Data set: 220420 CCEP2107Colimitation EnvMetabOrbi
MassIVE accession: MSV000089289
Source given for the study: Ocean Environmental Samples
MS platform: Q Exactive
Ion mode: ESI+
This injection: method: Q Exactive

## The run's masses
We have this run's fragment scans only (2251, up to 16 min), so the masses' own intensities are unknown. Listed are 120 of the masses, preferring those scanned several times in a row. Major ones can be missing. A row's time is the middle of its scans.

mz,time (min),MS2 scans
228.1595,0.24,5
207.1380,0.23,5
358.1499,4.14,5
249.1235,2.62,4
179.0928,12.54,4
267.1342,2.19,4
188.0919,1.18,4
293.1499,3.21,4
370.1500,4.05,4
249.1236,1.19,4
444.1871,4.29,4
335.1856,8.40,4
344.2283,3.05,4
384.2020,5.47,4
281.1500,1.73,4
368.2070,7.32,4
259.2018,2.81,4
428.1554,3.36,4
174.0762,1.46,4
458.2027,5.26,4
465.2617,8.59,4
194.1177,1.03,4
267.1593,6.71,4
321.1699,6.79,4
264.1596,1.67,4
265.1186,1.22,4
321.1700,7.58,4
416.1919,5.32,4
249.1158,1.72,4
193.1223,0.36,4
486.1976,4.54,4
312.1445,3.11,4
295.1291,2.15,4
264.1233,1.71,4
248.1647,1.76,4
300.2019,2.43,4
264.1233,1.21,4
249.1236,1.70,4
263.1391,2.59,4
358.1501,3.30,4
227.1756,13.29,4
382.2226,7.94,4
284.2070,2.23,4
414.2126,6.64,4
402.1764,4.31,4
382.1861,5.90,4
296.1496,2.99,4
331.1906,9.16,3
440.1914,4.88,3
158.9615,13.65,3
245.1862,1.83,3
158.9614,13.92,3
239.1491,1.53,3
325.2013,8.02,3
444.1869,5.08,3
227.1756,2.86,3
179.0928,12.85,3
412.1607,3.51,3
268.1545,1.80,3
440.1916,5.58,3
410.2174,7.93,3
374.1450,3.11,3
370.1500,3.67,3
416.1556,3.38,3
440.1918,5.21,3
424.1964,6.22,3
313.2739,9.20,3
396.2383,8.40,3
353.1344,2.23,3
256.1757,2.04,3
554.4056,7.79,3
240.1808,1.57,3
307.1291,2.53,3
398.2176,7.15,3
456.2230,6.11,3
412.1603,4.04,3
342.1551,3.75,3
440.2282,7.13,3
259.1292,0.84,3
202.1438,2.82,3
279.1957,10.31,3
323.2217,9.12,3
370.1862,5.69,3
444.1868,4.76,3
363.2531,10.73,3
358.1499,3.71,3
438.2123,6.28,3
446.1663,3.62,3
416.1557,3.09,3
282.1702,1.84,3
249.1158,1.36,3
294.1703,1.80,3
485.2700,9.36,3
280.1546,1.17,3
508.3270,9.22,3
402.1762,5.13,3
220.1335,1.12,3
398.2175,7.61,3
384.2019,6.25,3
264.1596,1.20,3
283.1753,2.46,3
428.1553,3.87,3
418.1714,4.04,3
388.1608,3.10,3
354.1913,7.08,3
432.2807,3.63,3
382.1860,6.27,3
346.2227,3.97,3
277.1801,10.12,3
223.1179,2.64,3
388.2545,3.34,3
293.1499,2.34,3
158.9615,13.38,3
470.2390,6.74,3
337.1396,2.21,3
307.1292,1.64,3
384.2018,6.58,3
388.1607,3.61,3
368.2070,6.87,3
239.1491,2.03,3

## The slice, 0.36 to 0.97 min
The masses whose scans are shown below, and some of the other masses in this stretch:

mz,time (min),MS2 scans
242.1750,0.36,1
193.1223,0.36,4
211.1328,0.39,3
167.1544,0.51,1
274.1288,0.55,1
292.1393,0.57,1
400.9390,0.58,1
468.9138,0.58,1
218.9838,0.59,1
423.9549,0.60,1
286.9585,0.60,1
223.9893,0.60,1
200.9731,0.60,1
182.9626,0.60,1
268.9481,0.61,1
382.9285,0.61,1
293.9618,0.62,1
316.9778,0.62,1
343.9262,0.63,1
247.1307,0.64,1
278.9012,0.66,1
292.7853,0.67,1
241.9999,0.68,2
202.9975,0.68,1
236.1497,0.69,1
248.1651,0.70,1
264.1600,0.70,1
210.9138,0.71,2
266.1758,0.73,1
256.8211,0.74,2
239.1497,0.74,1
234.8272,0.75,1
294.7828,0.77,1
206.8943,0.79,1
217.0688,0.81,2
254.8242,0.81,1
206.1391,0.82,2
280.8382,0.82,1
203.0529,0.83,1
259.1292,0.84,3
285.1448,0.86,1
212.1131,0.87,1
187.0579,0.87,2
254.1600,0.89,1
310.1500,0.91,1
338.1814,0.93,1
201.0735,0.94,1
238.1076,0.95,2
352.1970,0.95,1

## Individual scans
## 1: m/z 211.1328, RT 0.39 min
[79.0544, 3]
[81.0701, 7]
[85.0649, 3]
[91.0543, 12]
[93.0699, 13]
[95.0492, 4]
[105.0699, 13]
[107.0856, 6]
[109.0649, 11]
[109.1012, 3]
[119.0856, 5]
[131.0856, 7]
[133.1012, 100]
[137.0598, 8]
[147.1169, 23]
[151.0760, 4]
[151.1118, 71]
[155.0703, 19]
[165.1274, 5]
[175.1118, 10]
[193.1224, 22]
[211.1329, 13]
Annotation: C12H18O3, seen as [M+H]+. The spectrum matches Jasmonic acid, CCC=CCC1C(=O)CCC1CC(=O)O (MSI level 2).
Assigned peaks:
- 79.0544 C6H7+
- 81.0701 C6H9+
- 85.0649 C5H9O+
- 91.0543 C7H7+
- 93.0699 C7H9+
- 95.0492 C6H7O+
- 105.0699 C8H9+
- 107.0856 C8H11+
- 109.0649 C7H9O+
- 109.1012 C8H13+
- 119.0856 C9H11+
- 131.0856 C10H11+
- 137.0598 C8H9O2+
- 147.1169 C11H15+
- 151.0760 C9H11O2+
- 151.1118 C10H15O+
- 155.0703 C8H11O3+
- 165.1274 C11H17O+
- 175.1118 C12H15O+
- 193.1224 C12H17O2+
- 211.1329 C12H19O3+ precursor

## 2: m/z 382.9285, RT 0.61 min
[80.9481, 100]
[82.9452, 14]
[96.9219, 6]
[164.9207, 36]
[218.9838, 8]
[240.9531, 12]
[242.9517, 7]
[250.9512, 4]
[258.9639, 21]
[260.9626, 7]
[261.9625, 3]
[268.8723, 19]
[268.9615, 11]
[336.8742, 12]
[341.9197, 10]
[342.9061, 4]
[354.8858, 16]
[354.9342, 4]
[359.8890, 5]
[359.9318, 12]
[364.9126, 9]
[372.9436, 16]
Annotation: Likely inorganic or metal-containing ion. Confidence 0.80.

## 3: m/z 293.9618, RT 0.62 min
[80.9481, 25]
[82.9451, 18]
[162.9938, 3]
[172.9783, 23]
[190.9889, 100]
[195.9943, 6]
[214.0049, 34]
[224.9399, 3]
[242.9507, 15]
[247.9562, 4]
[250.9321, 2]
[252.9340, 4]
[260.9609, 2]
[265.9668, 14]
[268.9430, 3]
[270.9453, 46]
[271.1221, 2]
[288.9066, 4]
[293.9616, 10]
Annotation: Likely inorganic or metal-containing ion. Confidence 0.80.

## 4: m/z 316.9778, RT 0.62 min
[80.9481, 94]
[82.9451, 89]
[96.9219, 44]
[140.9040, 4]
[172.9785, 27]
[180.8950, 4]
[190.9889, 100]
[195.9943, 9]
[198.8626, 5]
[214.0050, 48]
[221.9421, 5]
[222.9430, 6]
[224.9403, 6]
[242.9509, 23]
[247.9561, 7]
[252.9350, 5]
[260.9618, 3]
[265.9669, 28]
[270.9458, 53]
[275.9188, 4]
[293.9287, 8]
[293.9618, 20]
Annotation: Likely inorganic or metal-containing ion. Confidence 0.80.

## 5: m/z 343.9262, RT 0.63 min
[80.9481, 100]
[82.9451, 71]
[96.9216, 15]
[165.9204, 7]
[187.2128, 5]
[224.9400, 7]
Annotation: Likely inorganic or metal-containing ion. Confidence 0.65.

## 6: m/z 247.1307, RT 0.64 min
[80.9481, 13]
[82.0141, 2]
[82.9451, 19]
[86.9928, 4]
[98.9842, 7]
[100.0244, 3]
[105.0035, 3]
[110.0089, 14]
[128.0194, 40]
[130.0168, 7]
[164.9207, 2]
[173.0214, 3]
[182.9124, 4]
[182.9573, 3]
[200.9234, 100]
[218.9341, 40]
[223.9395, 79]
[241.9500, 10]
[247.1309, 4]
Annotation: Composition C13H20NaO3+; not identified further. Another ion of the same compound would help confirm this. Much of the strong signal is not assigned to this ion.

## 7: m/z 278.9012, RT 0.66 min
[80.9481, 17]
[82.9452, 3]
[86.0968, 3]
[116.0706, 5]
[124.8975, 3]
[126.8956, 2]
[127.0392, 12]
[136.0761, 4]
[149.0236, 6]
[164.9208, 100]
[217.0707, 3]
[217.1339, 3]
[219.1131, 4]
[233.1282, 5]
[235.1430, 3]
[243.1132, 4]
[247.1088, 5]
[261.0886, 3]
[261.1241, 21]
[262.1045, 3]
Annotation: Likely inorganic or metal-containing ion. A better scan would help confirm this. Confidence 0.78.

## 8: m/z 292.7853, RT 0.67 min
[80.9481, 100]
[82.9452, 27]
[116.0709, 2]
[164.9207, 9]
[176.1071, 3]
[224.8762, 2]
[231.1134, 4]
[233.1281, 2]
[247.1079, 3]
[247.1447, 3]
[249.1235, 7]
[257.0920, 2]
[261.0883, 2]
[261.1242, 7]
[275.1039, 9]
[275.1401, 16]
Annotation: Likely inorganic or metal-containing ion. A better scan would help confirm this. Confidence 0.78.

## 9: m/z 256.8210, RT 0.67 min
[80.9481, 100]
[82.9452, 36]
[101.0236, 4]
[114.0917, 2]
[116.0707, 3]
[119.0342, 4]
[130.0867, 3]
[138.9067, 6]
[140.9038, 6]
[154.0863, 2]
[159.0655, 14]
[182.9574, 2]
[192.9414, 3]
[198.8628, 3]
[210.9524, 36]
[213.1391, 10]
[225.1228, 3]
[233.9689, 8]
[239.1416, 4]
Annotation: Likely inorganic or metal-containing ion. Confidence 0.80.

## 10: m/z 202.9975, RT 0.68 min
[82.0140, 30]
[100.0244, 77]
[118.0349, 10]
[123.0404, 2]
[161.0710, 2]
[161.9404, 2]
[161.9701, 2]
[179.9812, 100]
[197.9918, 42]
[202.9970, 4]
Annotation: Reads as magnesium adduct ion (MgC4H7N2O4S+). Confidence 0.50.

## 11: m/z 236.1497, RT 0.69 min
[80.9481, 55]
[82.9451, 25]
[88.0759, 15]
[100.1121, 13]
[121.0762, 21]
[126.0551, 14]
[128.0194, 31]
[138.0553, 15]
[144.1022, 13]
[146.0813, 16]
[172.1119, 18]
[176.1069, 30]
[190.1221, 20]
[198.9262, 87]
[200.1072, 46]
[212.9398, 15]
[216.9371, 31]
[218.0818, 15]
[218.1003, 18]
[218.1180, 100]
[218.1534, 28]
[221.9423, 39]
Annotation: Small ions: 146.0813 C6H12NO3+, 144.1022 C7H14NO2+, 121.0762 C7H9N2+, 100.1121 C6H14N+, 88.0759 C4H10NO+.

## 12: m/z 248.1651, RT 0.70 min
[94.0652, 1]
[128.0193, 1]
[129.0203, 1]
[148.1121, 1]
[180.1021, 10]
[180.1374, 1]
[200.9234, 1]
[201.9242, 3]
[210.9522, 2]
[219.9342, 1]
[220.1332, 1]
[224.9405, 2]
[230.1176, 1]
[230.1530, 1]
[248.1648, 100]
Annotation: Composition C15H22NO2+; not identified further. A better scan would help confirm this. Confidence 0.96.
Structure candidates for C15H21NO2 [M+H]+, most likely first:
- 5% CC1(C)CC2=C(C1)C(C)(O)C1(CC1)C1CON=C21
- 3% O=C1CCC2N3CCC=C4C(O)CC1C42CCC3
- 3% CC(=O)C1=C(C)NC2=C(C(=O)CC(C)(C)C2)C1C
- 3% CC1CC(=O)N2CCCC3=C(CC2)C(CC3=O)C1
- 86% none of these
Assigned peaks:
- 94.0652 C6H8N+
- 148.1121 C10H14N+
- 180.1021 C10H14NO2+
- 220.1332 C13H18NO2+
- 248.1648 C15H22NO2+ precursor

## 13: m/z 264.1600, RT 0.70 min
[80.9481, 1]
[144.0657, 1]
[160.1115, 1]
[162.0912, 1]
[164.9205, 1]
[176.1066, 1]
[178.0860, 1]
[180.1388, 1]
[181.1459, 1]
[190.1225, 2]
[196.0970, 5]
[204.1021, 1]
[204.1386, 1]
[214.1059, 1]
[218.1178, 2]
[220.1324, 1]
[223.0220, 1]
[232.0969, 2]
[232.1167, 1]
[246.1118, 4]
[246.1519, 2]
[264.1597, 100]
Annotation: Composition C15H22NO3+; not identified further. Confidence 0.91.
Assigned peaks:
- 144.0657 C6H10NO3+
- 160.1115 C11H14N+
- 162.0912 C10H12NO+
- 176.1066 C11H14NO+
- 178.0860 C10H12NO2+
- 180.1388 C11H18NO+
- 190.1225 C12H16NO+
- 196.0970 C10H14NO3+
- 204.1021 C12H14NO2+
- 204.1386 C13H18NO+
- 218.1178 C13H16NO2+
- 264.1597 C15H22NO3+ precursor

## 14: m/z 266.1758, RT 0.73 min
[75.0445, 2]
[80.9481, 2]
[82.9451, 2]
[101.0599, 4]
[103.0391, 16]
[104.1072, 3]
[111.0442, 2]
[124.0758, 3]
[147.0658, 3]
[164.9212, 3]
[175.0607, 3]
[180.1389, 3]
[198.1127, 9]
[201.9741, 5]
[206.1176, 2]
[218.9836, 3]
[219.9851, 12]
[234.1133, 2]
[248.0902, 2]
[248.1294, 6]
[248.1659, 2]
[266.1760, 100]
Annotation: Ion formula probably C15H24NO3+. A better scan would help confirm this.

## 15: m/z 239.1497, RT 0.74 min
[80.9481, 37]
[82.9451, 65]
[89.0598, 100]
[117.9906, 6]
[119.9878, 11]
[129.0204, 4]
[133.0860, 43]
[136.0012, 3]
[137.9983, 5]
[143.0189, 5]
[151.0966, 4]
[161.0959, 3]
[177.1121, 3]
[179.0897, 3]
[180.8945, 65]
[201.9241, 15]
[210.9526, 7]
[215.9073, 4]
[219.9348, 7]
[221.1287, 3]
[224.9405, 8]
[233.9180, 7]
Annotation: [M+H]+ of C10H22O6; best candidate, uncertain: pentaethylene glycol, OCCOCCOCCOCCOCCO.

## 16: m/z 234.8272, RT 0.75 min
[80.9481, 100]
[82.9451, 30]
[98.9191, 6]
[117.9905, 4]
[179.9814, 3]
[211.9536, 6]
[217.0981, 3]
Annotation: Likely inorganic or metal-containing ion. Confidence 0.80.

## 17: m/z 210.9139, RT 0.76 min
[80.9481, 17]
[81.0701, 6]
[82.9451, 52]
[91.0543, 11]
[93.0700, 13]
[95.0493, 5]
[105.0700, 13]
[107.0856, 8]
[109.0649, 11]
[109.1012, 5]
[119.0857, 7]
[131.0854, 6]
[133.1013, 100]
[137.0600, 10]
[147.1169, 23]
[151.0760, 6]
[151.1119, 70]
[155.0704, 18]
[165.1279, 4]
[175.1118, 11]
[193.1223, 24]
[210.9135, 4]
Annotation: Unknown.

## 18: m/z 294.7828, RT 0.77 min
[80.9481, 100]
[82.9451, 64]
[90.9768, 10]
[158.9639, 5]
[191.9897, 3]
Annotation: Likely inorganic or metal-containing ion. Confidence 0.80.

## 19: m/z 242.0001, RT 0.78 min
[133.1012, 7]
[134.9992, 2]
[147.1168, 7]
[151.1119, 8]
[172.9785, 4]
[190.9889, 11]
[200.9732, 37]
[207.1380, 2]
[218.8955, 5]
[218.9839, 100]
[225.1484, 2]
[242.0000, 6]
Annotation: Likely inorganic or metal-containing ion. Confidence 0.80.

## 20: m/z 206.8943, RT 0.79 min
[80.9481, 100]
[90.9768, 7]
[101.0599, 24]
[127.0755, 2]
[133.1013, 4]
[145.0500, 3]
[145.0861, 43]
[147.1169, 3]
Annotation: Reads as salt cluster ion (CHO2Cl2Na4+). Confidence 0.93.

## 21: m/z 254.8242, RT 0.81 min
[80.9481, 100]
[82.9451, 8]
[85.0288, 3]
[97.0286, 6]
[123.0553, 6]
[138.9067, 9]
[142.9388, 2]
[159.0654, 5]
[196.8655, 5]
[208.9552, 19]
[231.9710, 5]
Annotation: Likely inorganic or metal-containing ion. Confidence 0.80.

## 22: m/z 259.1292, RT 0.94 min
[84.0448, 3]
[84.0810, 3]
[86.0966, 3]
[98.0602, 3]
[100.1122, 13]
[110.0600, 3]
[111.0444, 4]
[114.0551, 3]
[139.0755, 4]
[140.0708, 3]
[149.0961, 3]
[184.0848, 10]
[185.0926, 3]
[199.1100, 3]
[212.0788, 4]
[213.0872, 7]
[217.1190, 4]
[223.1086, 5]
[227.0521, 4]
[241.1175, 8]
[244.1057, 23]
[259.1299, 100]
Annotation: Ion C11H19N2O5+, likely [M+H]+ of C11H18N2O5; structure open. Confidence 0.93.
Assigned peaks:
- 84.0448 C4H6NO+
- 84.0810 C5H10N+
- 86.0966 C5H12N+
- 98.0602 C5H8NO+
- 100.1122 C6H14N+
- 110.0600 C6H8NO+
- 111.0444 C6H7O2+
- 114.0551 C5H8NO2+
- 139.0755 C8H11O2+
- 140.0708 C7H10NO2+
- 149.0961 C10H13O+
- 184.0848 C8H12N2O3+•
- 185.0926 C8H13N2O3+
- 212.0788 C9H12N2O4+•
- 213.0872 C9H13N2O4+
- 217.1190 C9H17N2O4+
- 223.1086 C11H15N2O3+
- 244.1057 C10H16N2O5+•
- 259.1299 C11H19N2O5+ precursor

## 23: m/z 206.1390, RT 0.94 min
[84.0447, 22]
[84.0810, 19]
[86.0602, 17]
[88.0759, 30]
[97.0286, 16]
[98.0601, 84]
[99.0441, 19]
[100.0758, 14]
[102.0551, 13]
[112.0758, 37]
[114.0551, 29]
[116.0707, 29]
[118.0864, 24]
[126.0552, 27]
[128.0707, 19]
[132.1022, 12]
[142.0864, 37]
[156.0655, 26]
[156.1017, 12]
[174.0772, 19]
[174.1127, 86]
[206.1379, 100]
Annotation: Composition C9H20NO4+; not identified further. Confidence 0.94.
Assigned peaks:
- 84.0447 C4H6NO+
- 84.0810 C5H10N+
- 86.0602 C4H8NO+
- 88.0759 C4H10NO+
- 97.0286 C5H5O2+
- 98.0601 C5H8NO+
- 99.0441 C5H7O2+
- 100.0758 C5H10NO+
- 102.0551 C4H8NO2+
- 112.0758 C6H10NO+
- 116.0707 C5H10NO2+
- 118.0864 C5H12NO2+
- 126.0552 C6H8NO2+
- 128.0707 C6H10NO2+
- 132.1022 C6H14NO2+
- 142.0864 C7H12NO2+
- 156.1017 C8H14NO2+
- 174.1127 C8H16NO3+
- 206.1379 C9H20NO4+ precursor

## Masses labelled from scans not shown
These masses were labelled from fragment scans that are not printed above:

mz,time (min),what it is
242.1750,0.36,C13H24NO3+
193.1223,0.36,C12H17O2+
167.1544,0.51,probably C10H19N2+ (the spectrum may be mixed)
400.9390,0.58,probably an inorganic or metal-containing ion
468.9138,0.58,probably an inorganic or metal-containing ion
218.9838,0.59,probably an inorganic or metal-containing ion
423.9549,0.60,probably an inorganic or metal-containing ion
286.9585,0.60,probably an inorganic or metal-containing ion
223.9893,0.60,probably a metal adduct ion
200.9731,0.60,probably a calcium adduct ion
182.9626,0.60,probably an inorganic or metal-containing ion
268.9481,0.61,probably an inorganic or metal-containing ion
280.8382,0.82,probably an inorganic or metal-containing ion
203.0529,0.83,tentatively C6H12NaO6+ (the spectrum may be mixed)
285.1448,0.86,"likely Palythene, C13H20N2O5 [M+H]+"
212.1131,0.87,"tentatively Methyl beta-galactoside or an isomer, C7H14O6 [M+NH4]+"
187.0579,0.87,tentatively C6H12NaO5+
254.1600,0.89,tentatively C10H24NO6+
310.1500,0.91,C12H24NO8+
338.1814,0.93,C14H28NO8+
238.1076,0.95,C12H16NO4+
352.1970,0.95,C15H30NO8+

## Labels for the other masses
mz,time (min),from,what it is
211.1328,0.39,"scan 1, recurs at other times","putatively Jasmonic acid, C12H18O3 [M+H]+ (perhaps background, or a peak's tail)"
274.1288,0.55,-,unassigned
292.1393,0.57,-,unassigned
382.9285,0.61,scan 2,probably an inorganic or metal-containing ion
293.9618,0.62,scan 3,probably an inorganic or metal-containing ion
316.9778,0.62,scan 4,probably an inorganic or metal-containing ion
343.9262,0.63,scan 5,probably an inorganic or metal-containing ion
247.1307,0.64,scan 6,probably C13H20NaO3+ (the spectrum may be mixed)
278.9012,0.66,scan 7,probably an inorganic or metal-containing ion
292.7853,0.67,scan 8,probably an inorganic or metal-containing ion
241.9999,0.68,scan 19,probably an inorganic or metal-containing ion
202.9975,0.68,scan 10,probably a magnesium adduct ion
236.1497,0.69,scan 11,unassigned
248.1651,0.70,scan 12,probably C15H22NO2+
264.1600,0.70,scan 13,C15H22NO3+
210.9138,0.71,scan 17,unassigned
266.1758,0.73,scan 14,tentatively C15H24NO3+
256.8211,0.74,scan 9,probably an inorganic or metal-containing ion
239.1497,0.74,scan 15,"tentatively pentaethylene glycol, C10H22O6 [M+H]+, usually a lab contaminant"
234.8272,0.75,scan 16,probably an inorganic or metal-containing ion
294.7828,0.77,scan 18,probably an inorganic or metal-containing ion
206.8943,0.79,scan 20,probably a salt cluster ion
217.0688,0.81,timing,probably [M+Na]+ of the molecule that gives 212.1131 (tentatively Methyl beta-galactoside or an isomer)
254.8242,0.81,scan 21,probably an inorganic or metal-containing ion
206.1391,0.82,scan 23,C9H20NO4+
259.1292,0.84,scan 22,probably C11H18N2O5 [M+H]+
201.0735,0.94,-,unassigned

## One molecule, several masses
- At 0.87 min, 2 masses probably come from one molecule, tentatively Methyl beta-galactoside or an isomer (C7H14O6): 212.1131 [M+NH4]+ and 217.0688 [M+Na]+.